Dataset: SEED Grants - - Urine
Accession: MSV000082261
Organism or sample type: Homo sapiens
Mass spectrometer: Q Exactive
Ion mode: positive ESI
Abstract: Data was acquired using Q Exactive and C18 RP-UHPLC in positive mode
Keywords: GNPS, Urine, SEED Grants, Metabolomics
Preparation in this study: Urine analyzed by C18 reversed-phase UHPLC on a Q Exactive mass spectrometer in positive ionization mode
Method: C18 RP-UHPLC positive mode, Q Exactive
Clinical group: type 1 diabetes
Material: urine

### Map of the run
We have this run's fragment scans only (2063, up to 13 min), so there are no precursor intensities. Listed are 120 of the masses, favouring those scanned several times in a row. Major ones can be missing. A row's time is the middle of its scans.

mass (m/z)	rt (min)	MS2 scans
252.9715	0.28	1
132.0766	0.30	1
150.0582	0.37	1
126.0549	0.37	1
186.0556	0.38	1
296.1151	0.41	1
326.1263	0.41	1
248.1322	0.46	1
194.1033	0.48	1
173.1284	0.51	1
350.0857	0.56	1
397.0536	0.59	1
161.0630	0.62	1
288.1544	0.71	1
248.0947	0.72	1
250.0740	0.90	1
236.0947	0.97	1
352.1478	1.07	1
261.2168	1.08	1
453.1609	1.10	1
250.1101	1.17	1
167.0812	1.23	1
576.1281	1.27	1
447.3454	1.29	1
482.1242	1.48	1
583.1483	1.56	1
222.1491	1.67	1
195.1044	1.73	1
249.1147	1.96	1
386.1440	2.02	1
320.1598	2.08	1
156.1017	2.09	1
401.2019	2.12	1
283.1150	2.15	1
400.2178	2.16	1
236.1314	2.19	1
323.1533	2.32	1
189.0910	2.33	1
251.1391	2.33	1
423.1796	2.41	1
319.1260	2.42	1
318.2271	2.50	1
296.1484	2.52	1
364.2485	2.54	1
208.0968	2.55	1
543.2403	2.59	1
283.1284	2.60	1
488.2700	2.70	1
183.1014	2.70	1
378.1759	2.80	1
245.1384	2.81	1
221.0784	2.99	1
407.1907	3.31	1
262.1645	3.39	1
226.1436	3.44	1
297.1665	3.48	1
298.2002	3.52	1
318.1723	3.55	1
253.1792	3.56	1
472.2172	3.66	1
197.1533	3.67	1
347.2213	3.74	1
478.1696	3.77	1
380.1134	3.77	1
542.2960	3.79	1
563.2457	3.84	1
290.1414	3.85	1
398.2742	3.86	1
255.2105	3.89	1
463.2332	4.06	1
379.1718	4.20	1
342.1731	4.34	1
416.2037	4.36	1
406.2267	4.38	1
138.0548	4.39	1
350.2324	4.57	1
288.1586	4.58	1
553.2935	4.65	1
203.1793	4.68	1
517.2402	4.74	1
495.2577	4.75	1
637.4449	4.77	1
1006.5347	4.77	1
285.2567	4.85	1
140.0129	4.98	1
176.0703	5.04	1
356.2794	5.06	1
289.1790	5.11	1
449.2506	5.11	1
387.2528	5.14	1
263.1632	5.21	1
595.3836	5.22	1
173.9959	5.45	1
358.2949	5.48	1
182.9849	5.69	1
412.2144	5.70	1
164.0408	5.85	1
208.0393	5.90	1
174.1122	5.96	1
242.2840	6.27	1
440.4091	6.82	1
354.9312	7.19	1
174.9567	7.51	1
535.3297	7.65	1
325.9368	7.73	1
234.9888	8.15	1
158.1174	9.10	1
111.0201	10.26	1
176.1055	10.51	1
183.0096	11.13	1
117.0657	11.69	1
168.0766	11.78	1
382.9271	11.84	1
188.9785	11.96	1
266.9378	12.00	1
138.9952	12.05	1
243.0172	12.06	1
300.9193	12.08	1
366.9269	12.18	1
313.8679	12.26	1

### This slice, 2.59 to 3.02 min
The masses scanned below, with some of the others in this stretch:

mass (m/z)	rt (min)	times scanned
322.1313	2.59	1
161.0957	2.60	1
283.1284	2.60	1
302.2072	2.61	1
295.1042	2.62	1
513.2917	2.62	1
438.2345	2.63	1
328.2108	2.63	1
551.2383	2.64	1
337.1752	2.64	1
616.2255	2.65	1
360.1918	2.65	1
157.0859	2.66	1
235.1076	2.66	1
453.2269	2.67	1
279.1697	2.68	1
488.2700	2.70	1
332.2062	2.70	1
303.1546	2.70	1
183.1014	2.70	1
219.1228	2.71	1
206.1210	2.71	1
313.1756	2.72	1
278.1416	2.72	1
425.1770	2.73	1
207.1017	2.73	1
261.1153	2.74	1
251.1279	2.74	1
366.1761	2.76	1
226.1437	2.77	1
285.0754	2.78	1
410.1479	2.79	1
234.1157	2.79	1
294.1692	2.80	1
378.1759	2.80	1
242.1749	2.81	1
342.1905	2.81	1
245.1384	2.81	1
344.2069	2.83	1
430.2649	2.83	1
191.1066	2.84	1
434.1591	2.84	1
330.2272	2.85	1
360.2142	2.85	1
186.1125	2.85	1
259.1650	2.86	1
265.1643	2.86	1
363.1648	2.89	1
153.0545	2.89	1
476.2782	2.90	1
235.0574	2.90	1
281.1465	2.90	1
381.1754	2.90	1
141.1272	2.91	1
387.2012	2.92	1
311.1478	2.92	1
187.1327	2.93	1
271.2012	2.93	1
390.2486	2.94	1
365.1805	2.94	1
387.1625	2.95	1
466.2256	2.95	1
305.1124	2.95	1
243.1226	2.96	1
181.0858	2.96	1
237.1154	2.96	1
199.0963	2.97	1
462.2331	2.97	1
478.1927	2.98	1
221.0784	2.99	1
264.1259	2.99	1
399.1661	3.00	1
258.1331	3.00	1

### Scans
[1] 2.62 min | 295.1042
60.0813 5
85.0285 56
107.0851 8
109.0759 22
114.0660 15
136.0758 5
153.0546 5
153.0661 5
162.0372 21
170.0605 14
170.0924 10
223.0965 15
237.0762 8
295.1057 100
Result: By mass alone: 153.0661 C7H9N2O2+, 153.0546 C8H9O3+, 136.0758 C8H10NO+, 114.0660 C4H8N3O+, 109.0759 C6H9N2+, 107.0851 C8H11+, 85.0285 C4H5O2+, 60.0813 C3H10N+. No formula scored well. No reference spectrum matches.

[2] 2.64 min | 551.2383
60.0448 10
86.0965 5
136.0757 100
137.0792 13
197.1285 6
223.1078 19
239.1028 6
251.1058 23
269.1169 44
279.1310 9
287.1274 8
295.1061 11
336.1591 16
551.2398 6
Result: By mass alone: 136.0757 C8H10NO+, 86.0965 C5H12N+, 60.0448 C2H6NO+. No formula scored well. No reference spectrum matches.

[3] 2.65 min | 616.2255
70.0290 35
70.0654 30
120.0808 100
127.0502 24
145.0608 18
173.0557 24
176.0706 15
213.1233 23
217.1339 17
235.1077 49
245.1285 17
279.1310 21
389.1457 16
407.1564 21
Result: C28H34N5O11+; most likely C28H33N5O11 as [M+H]+. No structure assigned. Estimated probability 0.98.
Peaks:
  70.0290: C3H4NO+
  70.0654: C4H8N+
  120.0808: C8H10N+
  127.0502: C5H7N2O2+
  145.0608: C5H9N2O3+
  173.0557: C6H9N2O4+
  176.0706: C10H10NO2+
  213.1233: C10H17N2O3+
  217.1339: C13H17N2O+
  235.1077: C12H15N2O3+
  245.1285: C14H17N2O2+
Ranked candidates for C28H33N5O11 [M+H]+:
  NC(CC(=O)O)C(=O)NCC(=O)NC(CC(=O)O)C(=O)NC(Cc1ccccc1)C(=O)NC(Cc1ccc(O)cc1)C(=O)O (in silico): 0.21
  none of these: 0.79

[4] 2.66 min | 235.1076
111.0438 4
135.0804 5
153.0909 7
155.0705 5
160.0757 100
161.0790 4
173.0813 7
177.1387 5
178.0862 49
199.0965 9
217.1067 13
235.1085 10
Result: C12H15N2O3+; most likely C12H14N2O3 as [M+H]+. No structure assigned. Estimated probability 0.84.
Peaks:
  111.0438: C6H7O2+
  135.0804: C9H11O+
  153.0909: C9H13O2+ (C3H2N2O lost)
  155.0705: C8H11O3+ (C4H4N2 lost)
  160.0757: C10H10NO+ (C2H5NO2 lost)
  178.0862: C10H12NO2+ (C2H3NO lost)
  235.1085: precursor

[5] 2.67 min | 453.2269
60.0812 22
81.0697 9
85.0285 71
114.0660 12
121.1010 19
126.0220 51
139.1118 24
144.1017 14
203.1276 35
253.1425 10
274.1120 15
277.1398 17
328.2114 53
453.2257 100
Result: C19H37N2O8S+; most likely C19H36N2O8S as [M+H]+. No structure assigned. Estimated probability 0.96. Likely class: Fatty Acyls.
Peaks:
  60.0812: C3H10N+
  81.0697: C6H9+
  85.0285: C4H5O2+
  121.1010: C9H13+
  126.0220: C2H8NO3S+
  139.1118: C9H15O+
  144.1017: C7H14NO2+
  203.1276: C10H19O4+
  253.1425: C14H21O4+
  277.1398: C11H21N2O6+
  328.2114: C17H30NO5+
  453.2257: precursor
Ranked candidates for C19H36N2O8S [M+H]+:
  C[N+](C)(C)CC(CC(=O)[O-])OC(=O)CCCCCCCCC(=O)NCCS(=O)(=O)O (in silico): 0.11
  CCCCCCCC(C(=O)NCCS(=O)(=O)O)C(=O)OC(CC(=O)[O-])C[N+](C)(C)C (in silico): 0.04
  none of these: 0.85

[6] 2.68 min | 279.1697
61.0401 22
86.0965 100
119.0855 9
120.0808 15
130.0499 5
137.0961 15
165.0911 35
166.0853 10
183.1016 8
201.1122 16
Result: C15H23N2O3+; most likely C15H22N2O3 as [M+H]+. No structure assigned. Estimated probability 0.99.
Peaks:
  86.0965: C5H12N+
  119.0855: C9H11+
  120.0808: C8H10N+
  130.0499: C5H8NO3+
  137.0961: C9H13O+
  165.0911: C10H13O2+
  166.0853: C9H12NO2+
  183.1016: C10H15O3+ (C5H8N2 lost)
Ranked candidates for C15H22N2O3 [M+H]+:
  H-Leu-Phe-OH, CC(C)CC(N)C(=O)NC(Cc1ccccc1)C(=O)O: 0.20
  H-Ile-Phe, CCC(C)C(N)C(=O)NC(Cc1ccccc1)C(=O)O: 0.05
  none of these: 0.75

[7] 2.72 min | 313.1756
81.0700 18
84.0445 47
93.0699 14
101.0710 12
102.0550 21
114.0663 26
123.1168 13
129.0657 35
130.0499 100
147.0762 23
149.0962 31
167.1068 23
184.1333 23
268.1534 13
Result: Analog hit: FA 10:1 amide of glutamine | [M+H]+ | delta +13.9793 | +O -H2. So [M+H]+ of C15H24N2O5. Likely change: CH2 oxidized to a carbonyl. The formula is firmer than the structure.
Peaks:
  81.0700: C6H9+
  84.0445: C4H6NO+
  93.0699: C7H9+
  101.0710: C4H9N2O+
  102.0550: C4H8NO2+
  129.0657: C5H9N2O2+
  130.0499: C5H8NO3+
  147.0762: C5H11N2O3+
  149.0962: C10H13O+
  167.1068: C10H15O2+
  184.1333: C10H18NO2+

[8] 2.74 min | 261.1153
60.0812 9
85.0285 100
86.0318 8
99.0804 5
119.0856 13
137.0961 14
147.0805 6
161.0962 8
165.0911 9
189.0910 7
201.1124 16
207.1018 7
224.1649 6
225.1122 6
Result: Formula candidates: C12H21O4S+, score 0.59. Under C12H21O4S+: fragments: 225.1122 C12H17O4+, 207.1018 C12H15O3+, 201.1124 C10H17O4+, 189.0910 C12H13O2+, 165.0911 C10H13O2+, 161.0962 C11H13O+, 147.0805 C10H11O+, 137.0961 C9H13O+, 119.0856 C9H11+, 99.0804 C6H11O+, 85.0285 C4H5O2+. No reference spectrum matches.

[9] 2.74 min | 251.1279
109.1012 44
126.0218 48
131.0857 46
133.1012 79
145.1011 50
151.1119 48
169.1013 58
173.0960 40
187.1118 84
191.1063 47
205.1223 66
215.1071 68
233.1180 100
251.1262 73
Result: The ion is C14H19O4+. Estimated probability 1.00.
Peaks:
  109.1012: C8H13+
  131.0857: C10H11+
  133.1012: C10H13+
  145.1011: C11H13+
  151.1119: C10H15O+
  169.1013: C13H13+
  173.0960: C12H13O+ (C2H6O3 lost)
  187.1118: C13H15O+ (CH2O2 + H2O lost)
  191.1063: C12H15O2+ (C2H4O2 lost)
  205.1223: C13H17O2+ (CH2O2 lost)
  215.1071: C14H15O2+ (2 H2O lost)
  233.1180: C14H17O3+ (H2O lost)
  251.1262: precursor

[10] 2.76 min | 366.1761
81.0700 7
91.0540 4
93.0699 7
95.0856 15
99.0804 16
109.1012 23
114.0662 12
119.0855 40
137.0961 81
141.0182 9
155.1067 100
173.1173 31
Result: C15H28NO9+; most likely C15H24O9 as [M+NH4]+. No structure assigned. Estimated probability 0.97.
Peaks:
  81.0700: C6H9+
  91.0540: C7H7+
  93.0699: C7H9+
  95.0856: C7H11+
  99.0804: C6H11O+
  109.1012: C8H13+
  119.0855: C9H11+
  137.0961: C9H13O+
  141.0182: C6H5O4+
  155.1067: C9H15O2+
  173.1173: C9H17O3+

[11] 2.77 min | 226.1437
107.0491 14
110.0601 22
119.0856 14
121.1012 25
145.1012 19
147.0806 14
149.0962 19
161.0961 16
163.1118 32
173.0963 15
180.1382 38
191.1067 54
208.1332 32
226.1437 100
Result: The ion is C12H20NO3+. Estimated probability 0.99.
Peaks:
  107.0491: C7H7O+
  110.0601: C6H8NO+
  119.0856: C9H11+
  121.1012: C9H13+
  145.1012: C11H13+
  147.0806: C10H11O+
  149.0962: C10H13O+ (C2H7NO2 lost)
  161.0961: C11H13O+
  163.1118: C11H15O+ (CH5NO2 lost)
  173.0963: C12H13O+ (2 H2O + NH3 lost)
  180.1382: C11H18NO+ (CH2O2 lost)
  191.1067: C12H15O2+ (H2O + NH3 lost)
  208.1332: C12H18NO2+ (H2O lost)
  226.1437: precursor

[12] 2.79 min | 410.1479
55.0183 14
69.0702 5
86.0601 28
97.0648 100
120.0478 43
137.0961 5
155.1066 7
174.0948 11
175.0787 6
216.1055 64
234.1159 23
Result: C16H28NO9S+; most likely C16H27NO9S as [M+H]+. No structure assigned. Estimated probability 0.95. Likely class: Fatty Acyls.
Peaks:
  55.0183: C3H3O+
  69.0702: C5H9+
  86.0601: C4H8NO+
  97.0648: C6H9O+
  120.0478: C4H10NOS+
  137.0961: C9H13O+
  155.1066: C9H15O2+
  174.0948: C8H16NOS+
  175.0787: C8H15O2S+
  216.1055: C10H18NO2S+
  234.1159: C10H20NO3S+

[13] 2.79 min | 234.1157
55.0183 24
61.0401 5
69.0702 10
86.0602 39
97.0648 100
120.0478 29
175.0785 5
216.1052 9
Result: The ion is C10H20NO3S+. Estimated probability 0.99.
Peaks:
  55.0183: C3H3O+
  69.0702: C5H9+
  86.0602: C4H8NO+
  97.0648: C6H9O+
  120.0478: C4H10NOS+
  175.0785: C8H15O2S+ (C2H5NO lost)
  216.1052: C10H18NO2S+ (H2O lost)

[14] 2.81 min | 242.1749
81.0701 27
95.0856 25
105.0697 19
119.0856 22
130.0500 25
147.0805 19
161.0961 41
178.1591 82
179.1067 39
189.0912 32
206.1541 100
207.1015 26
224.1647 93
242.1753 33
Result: The ion is C13H24NO3+. Estimated probability 0.97.
Peaks:
  81.0701: C6H9+
  95.0856: C7H11+
  105.0697: C8H9+
  119.0856: C9H11+
  130.0500: C5H8NO3+
  147.0805: C10H11O+
  161.0961: C11H13O+
  178.1591: C12H20N+ (CH2O2 + H2O lost)
  179.1067: C11H15O2+
  206.1541: C13H20NO+ (2 H2O lost)
  224.1647: C13H22NO2+ (H2O lost)
  242.1753: precursor

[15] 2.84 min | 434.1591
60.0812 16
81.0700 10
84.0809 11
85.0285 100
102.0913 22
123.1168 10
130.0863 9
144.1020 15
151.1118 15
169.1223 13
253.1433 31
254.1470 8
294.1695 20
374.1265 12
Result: Formula candidates: C17H28N3O8S+, score 0.51. Top candidate: [M+H]+ of C17H27N3O8S. Under C17H28N3O8S+: assigned product ions: 374.1265 C16H24NO7S+, 294.1695 C16H24NO4+, 253.1433 C14H21O4+, 169.1223 C10H17O2+, 151.1118 C10H15O+, 144.1020 C7H14NO2+, 130.0863 C6H12NO2+, 123.1168 C9H15+, 102.0913 C5H12NO+, 85.0285 C4H5O2+, 84.0809 C5H10N+, 81.0700 C6H9+, 60.0812 C3H10N+. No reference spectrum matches.

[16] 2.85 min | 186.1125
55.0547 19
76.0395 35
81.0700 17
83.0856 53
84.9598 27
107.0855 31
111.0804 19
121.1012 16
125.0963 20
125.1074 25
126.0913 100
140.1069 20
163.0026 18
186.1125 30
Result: The ion is C9H16NO3+. Estimated probability 0.99.
Peaks:
  55.0547: C4H7+
  76.0395: C2H6NO2+
  81.0700: C6H9+
  83.0856: C6H11+
  107.0855: C8H11+ (CH5NO3 lost)
  111.0804: C7H11O+ (C2H5NO2 lost)
  125.0963: C8H13O+ (CH3NO2 lost)
  126.0913: C7H12NO+ (C2H4O2 lost)
  140.1069: C8H14NO+ (CH2O2 lost)
  186.1125: precursor

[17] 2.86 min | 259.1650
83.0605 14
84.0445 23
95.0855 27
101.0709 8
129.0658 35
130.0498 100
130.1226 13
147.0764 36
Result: [M+H]+ of C12H22N2O4; a weak lead is 4-methylhexanoylglutamine, CCC(C)CCC(=O)NC(CCC(N)=O)C(=O)O or something close to it. Estimated probability 0.53.
Peaks:
  83.0605: C4H7N2+
  84.0445: C4H6NO+
  95.0855: C7H11+
  101.0709: C4H9N2O+
  129.0658: C5H9N2O2+
  130.0498: C5H8NO3+
  130.1226: C7H16NO+
  147.0764: C5H11N2O3+

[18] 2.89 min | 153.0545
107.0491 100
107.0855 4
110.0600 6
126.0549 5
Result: C8H9O3+; most likely C8H8O3 as [M+H]+. No structure assigned. Estimated probability 0.99.
Peaks:
  107.0491: C7H7O+ (CH2O2 lost)
Ranked candidates for C8H8O3 [M+H]+:
  4-hydroxyphenylacetic acid, O=C(O)Cc1ccc(O)cc1: 0.10
  3-Hydroxyphenylacetic acid, O=C(O)Cc1cccc(O)c1: 0.07
  Phenoxyacetic acid, O=C(O)COc1ccccc1: 0.07
  none of these: 0.76

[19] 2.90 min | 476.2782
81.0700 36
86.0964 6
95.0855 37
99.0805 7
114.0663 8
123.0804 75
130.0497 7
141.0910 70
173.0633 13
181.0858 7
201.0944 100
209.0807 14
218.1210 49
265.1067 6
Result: By mass alone: 141.0910 C8H13O2+, 130.0497 C5H8NO3+, 123.0804 C8H11O+, 99.0805 C6H11O+, 95.0855 C7H11+, 86.0964 C5H12N+, 81.0700 C6H9+. Formula candidates: C22H42N3O6S+, score 0.44. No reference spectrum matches.

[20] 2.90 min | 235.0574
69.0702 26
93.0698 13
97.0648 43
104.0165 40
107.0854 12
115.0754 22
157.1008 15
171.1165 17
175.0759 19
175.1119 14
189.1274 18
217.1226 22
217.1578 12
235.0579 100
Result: C10H12NaO5+; most likely C10H12O5 as [M+Na]+. No structure assigned.

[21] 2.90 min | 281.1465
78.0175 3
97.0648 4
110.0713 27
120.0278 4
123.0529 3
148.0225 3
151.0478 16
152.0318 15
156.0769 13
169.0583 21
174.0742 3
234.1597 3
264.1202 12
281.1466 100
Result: Elutes with scan 17, and the two masses fit one molecule, C12H22N2O4, as [M+H]+ there and [M+Na]+ here. The ion is then C12H22N2NaO4+.
Peaks:
  97.0648: C6H9O+
  123.0529: C4H8N2NaO+
  151.0478: C5H8N2NaO2+
  152.0318: C5H7NNaO3+
  169.0583: C5H10N2NaO3+
  174.0742: C5H13NNaO4+
  264.1202: C12H19NNaO4+ (NH3 lost)
  281.1466: precursor

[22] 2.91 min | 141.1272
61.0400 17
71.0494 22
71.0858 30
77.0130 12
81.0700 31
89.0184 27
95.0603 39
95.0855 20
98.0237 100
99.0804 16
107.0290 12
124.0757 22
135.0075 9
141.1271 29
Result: C9H17O+; most likely C9H16O as [M+H]+. No structure assigned. Much of the strong signal is not assigned to this ion.

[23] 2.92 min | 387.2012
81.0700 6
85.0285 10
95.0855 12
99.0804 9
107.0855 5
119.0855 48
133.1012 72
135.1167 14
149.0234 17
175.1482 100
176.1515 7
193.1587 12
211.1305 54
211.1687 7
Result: C19H31O8+; most likely C19H30O8 as [M+H]+. No structure assigned. Estimated probability 0.81.
Peaks:
  81.0700: C6H9+
  85.0285: C4H5O2+
  95.0855: C7H11+
  99.0804: C6H11O+
  107.0855: C8H11+
  119.0855: C9H11+
  133.1012: C10H13+
  135.1167: C10H15+
  149.0234: C8H5O3+
  175.1482: C13H19+
  193.1587: C13H21O+
  211.1687: C13H23O2+

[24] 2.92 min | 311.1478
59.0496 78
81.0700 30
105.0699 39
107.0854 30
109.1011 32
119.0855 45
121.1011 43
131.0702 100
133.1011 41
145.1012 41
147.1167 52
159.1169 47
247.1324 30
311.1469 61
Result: Ion formula probably C16H23O6+. This scan alone may not settle the call. Estimated probability 0.74.
Peaks:
  59.0496: C3H7O+
  81.0700: C6H9+
  105.0699: C8H9+
  107.0854: C8H11+
  109.1011: C8H13+
  119.0855: C9H11+
  121.1011: C9H13+
  131.0702: C6H11O3+
  133.1011: C10H13+
  145.1012: C11H13+
  147.1167: C11H15+
  159.1169: C12H15+
  247.1324: C15H19O3+ (CH2O2 + H2O lost)
  311.1469: precursor

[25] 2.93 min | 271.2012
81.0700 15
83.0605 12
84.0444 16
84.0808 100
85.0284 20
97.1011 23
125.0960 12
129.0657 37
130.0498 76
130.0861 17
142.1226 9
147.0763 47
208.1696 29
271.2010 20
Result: Ion formula probably C14H27N2O3+. Estimated probability 0.51.
Peaks:
  81.0700: C6H9+
  83.0605: C4H7N2+
  84.0444: C4H6NO+
  84.0808: C5H10N+
  85.0284: C4H5O2+
  97.1011: C7H13+
  125.0960: C8H13O+
  129.0657: C5H9N2O2+
  130.0498: C5H8NO3+
  130.0861: C6H12NO2+
  142.1226: C8H16NO+
  147.0763: C5H11N2O3+
  208.1696: C13H22NO+ (CH5NO2 lost)
  271.2010: precursor

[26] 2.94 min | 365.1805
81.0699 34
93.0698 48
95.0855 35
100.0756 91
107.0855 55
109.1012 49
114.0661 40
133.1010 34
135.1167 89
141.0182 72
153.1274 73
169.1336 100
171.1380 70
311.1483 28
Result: C16H29O9+; most likely C16H28O9 as [M+H]+. No structure assigned. Estimated probability 0.80.
Peaks:
  81.0699: C6H9+
  93.0698: C7H9+
  95.0855: C7H11+
  107.0855: C8H11+
  109.1012: C8H13+
  133.1010: C10H13+
  135.1167: C10H15+
  141.0182: C6H5O4+
  153.1274: C10H17O+
  171.1380: C10H19O2+
  311.1483: C16H23O6+ (3 H2O lost)

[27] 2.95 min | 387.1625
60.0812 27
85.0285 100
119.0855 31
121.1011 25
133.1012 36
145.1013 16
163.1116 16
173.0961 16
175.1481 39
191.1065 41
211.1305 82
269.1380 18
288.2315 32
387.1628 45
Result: Elutes with scan 26, and together they fit one molecule, C16H28O9, as [M+H]+ there and [M+Na]+ here. So this ion is probably C16H28NaO9+.
Peaks:
  85.0285: C4H5O2+
  119.0855: C9H11+
  121.1011: C9H13+
  133.1012: C10H13+
  145.1013: C11H13+
  163.1116: C11H15O+
  173.0961: C12H13O+
  175.1481: C13H19+
  191.1065: C12H15O2+
  211.1305: C10H20NaO3+
  269.1380: C14H21O5+
  387.1628: precursor

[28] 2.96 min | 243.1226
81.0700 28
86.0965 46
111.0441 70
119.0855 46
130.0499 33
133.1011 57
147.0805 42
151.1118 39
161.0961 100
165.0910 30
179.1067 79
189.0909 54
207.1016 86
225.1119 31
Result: Neutral losses: H2O to 225.1119, 2 H2O to 207.1016, 3 H2O to 189.0909, CH2O2 + H2O to 179.1067. By mass alone: 151.1118 C10H15O+, 133.1011 C10H13+, 119.0855 C9H11+, 111.0441 C6H7O2+, 86.0965 C5H12N+, 81.0700 C6H9+. No formula scored well. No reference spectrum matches.

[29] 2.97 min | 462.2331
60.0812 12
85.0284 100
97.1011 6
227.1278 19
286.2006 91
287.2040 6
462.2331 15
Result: C21H36NO10+; most likely C21H35NO10 as [M+H]+. No structure assigned. Estimated probability 0.86.
Peaks:
  60.0812: C3H10N+
  85.0284: C4H5O2+
  97.1011: C7H13+
  227.1278: C12H19O4+
  286.2006: C15H28NO4+
  462.2331: precursor

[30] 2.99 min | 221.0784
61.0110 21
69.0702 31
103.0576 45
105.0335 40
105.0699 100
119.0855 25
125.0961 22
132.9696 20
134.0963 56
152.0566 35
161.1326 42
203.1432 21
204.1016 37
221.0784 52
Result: The ion is C10H14NaO4+. Another ion of the same compound would help confirm this. Much of the strong signal is not assigned to this ion.

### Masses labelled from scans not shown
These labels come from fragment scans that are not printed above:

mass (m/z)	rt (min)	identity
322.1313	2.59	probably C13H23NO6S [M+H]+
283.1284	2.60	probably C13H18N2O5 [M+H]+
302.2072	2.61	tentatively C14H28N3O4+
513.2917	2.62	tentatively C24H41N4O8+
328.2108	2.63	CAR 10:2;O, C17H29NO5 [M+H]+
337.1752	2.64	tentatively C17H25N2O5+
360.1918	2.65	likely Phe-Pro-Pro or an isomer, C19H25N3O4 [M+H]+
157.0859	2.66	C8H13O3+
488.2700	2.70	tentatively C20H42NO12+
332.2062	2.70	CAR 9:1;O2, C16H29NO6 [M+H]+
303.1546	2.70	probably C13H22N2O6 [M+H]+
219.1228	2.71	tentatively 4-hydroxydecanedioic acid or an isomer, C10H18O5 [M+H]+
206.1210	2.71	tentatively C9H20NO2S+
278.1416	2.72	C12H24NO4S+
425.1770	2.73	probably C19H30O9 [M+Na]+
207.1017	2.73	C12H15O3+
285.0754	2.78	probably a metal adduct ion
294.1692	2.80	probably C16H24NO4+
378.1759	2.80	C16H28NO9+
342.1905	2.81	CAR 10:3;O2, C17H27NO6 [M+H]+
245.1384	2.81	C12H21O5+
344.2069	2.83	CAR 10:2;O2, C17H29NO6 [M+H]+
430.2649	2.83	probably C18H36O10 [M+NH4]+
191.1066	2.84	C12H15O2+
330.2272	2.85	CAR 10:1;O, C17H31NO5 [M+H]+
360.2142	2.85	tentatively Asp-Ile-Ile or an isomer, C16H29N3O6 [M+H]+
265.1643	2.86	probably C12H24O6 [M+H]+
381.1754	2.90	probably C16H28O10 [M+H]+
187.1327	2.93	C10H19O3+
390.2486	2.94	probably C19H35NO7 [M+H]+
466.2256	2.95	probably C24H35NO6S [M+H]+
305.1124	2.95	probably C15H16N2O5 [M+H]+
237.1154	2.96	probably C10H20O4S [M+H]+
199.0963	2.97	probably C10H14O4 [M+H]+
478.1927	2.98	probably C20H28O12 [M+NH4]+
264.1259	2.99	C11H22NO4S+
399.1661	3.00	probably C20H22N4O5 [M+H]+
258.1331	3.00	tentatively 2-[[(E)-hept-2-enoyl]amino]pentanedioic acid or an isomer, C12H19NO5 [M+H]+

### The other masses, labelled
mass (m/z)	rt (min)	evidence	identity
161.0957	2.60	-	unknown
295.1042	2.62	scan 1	unknown
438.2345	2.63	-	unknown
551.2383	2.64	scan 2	unknown
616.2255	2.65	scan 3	probably C28H33N5O11 [M+H]+
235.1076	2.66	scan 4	probably C12H14N2O3 [M+H]+
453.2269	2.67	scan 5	probably C19H36N2O8S [M+H]+
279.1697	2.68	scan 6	probably C15H22N2O3 [M+H]+
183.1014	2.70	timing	probably [M+H-2H2O]+ of the molecule that gives 219.1228 (tentatively 4-hydroxydecanedioic acid or an isomer)
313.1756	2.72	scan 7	probably C15H24N2O5 [M+H]+
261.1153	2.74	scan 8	unknown
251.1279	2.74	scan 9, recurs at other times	C14H19O4+ (perhaps background, or a peak's tail)
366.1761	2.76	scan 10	probably C15H24O9 [M+NH4]+
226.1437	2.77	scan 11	C12H20NO3+
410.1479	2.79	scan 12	probably C16H27NO9S [M+H]+
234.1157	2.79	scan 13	C10H20NO3S+
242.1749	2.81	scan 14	C13H24NO3+
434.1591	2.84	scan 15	unknown
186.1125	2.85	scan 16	C9H16NO3+
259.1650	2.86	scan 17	tentatively 4-methylhexanoylglutamine or an isomer, C12H22N2O4 [M+H]+
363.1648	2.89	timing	probably [M+H-H2O]+ of the molecule that gives 381.1754 (C16H28O10)
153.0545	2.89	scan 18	probably C8H8O3 [M+H]+
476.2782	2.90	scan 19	unknown
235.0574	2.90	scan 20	probably C10H12O5 [M+Na]+
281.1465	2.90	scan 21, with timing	probably [M+Na]+ of the molecule that gives 259.1650 (tentatively 4-methylhexanoylglutamine or an isomer)
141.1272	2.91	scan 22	probably C9H16O [M+H]+ (the spectrum may be mixed)
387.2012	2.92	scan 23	probably C19H30O8 [M+H]+
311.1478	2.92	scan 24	tentatively C16H23O6+
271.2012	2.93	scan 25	tentatively C14H27N2O3+
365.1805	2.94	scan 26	probably C16H28O9 [M+H]+
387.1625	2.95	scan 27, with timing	probably [M+Na]+ of the molecule that gives 365.1805 (C16H28O9)
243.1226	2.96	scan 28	unknown
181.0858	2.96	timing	probably [M+H-H2O]+ of the molecule that gives 199.0963 (C10H14O4)
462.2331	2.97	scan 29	probably C21H35NO10 [M+H]+
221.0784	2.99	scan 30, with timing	probably [M+Na]+ of the molecule that gives 199.0963 (C10H14O4)

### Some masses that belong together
- At 2.71 min, 2 masses probably come from one molecule, tentatively 4-hydroxydecanedioic acid or an isomer (C10H18O5): 219.1228 [M+H]+ and 183.1014 [M+H-2H2O]+.
- At 2.86 min, 2 masses probably come from one molecule, tentatively 4-methylhexanoylglutamine or an isomer (C12H22N2O4): 259.1650 [M+H]+ and 281.1465 [M+Na]+.
- At 2.90 min, 2 masses probably come from one molecule, C16H28O10: 381.1754 [M+H]+ and 363.1648 [M+H-H2O]+.
- At 2.94 min, 2 masses probably come from one molecule, C16H28O9: 365.1805 [M+H]+ and 387.1625 [M+Na]+.
- At 2.97 min, 3 masses probably come from one molecule, C10H14O4: 199.0963 [M+H]+, 221.0784 [M+Na]+ and 181.0858 [M+H-H2O]+.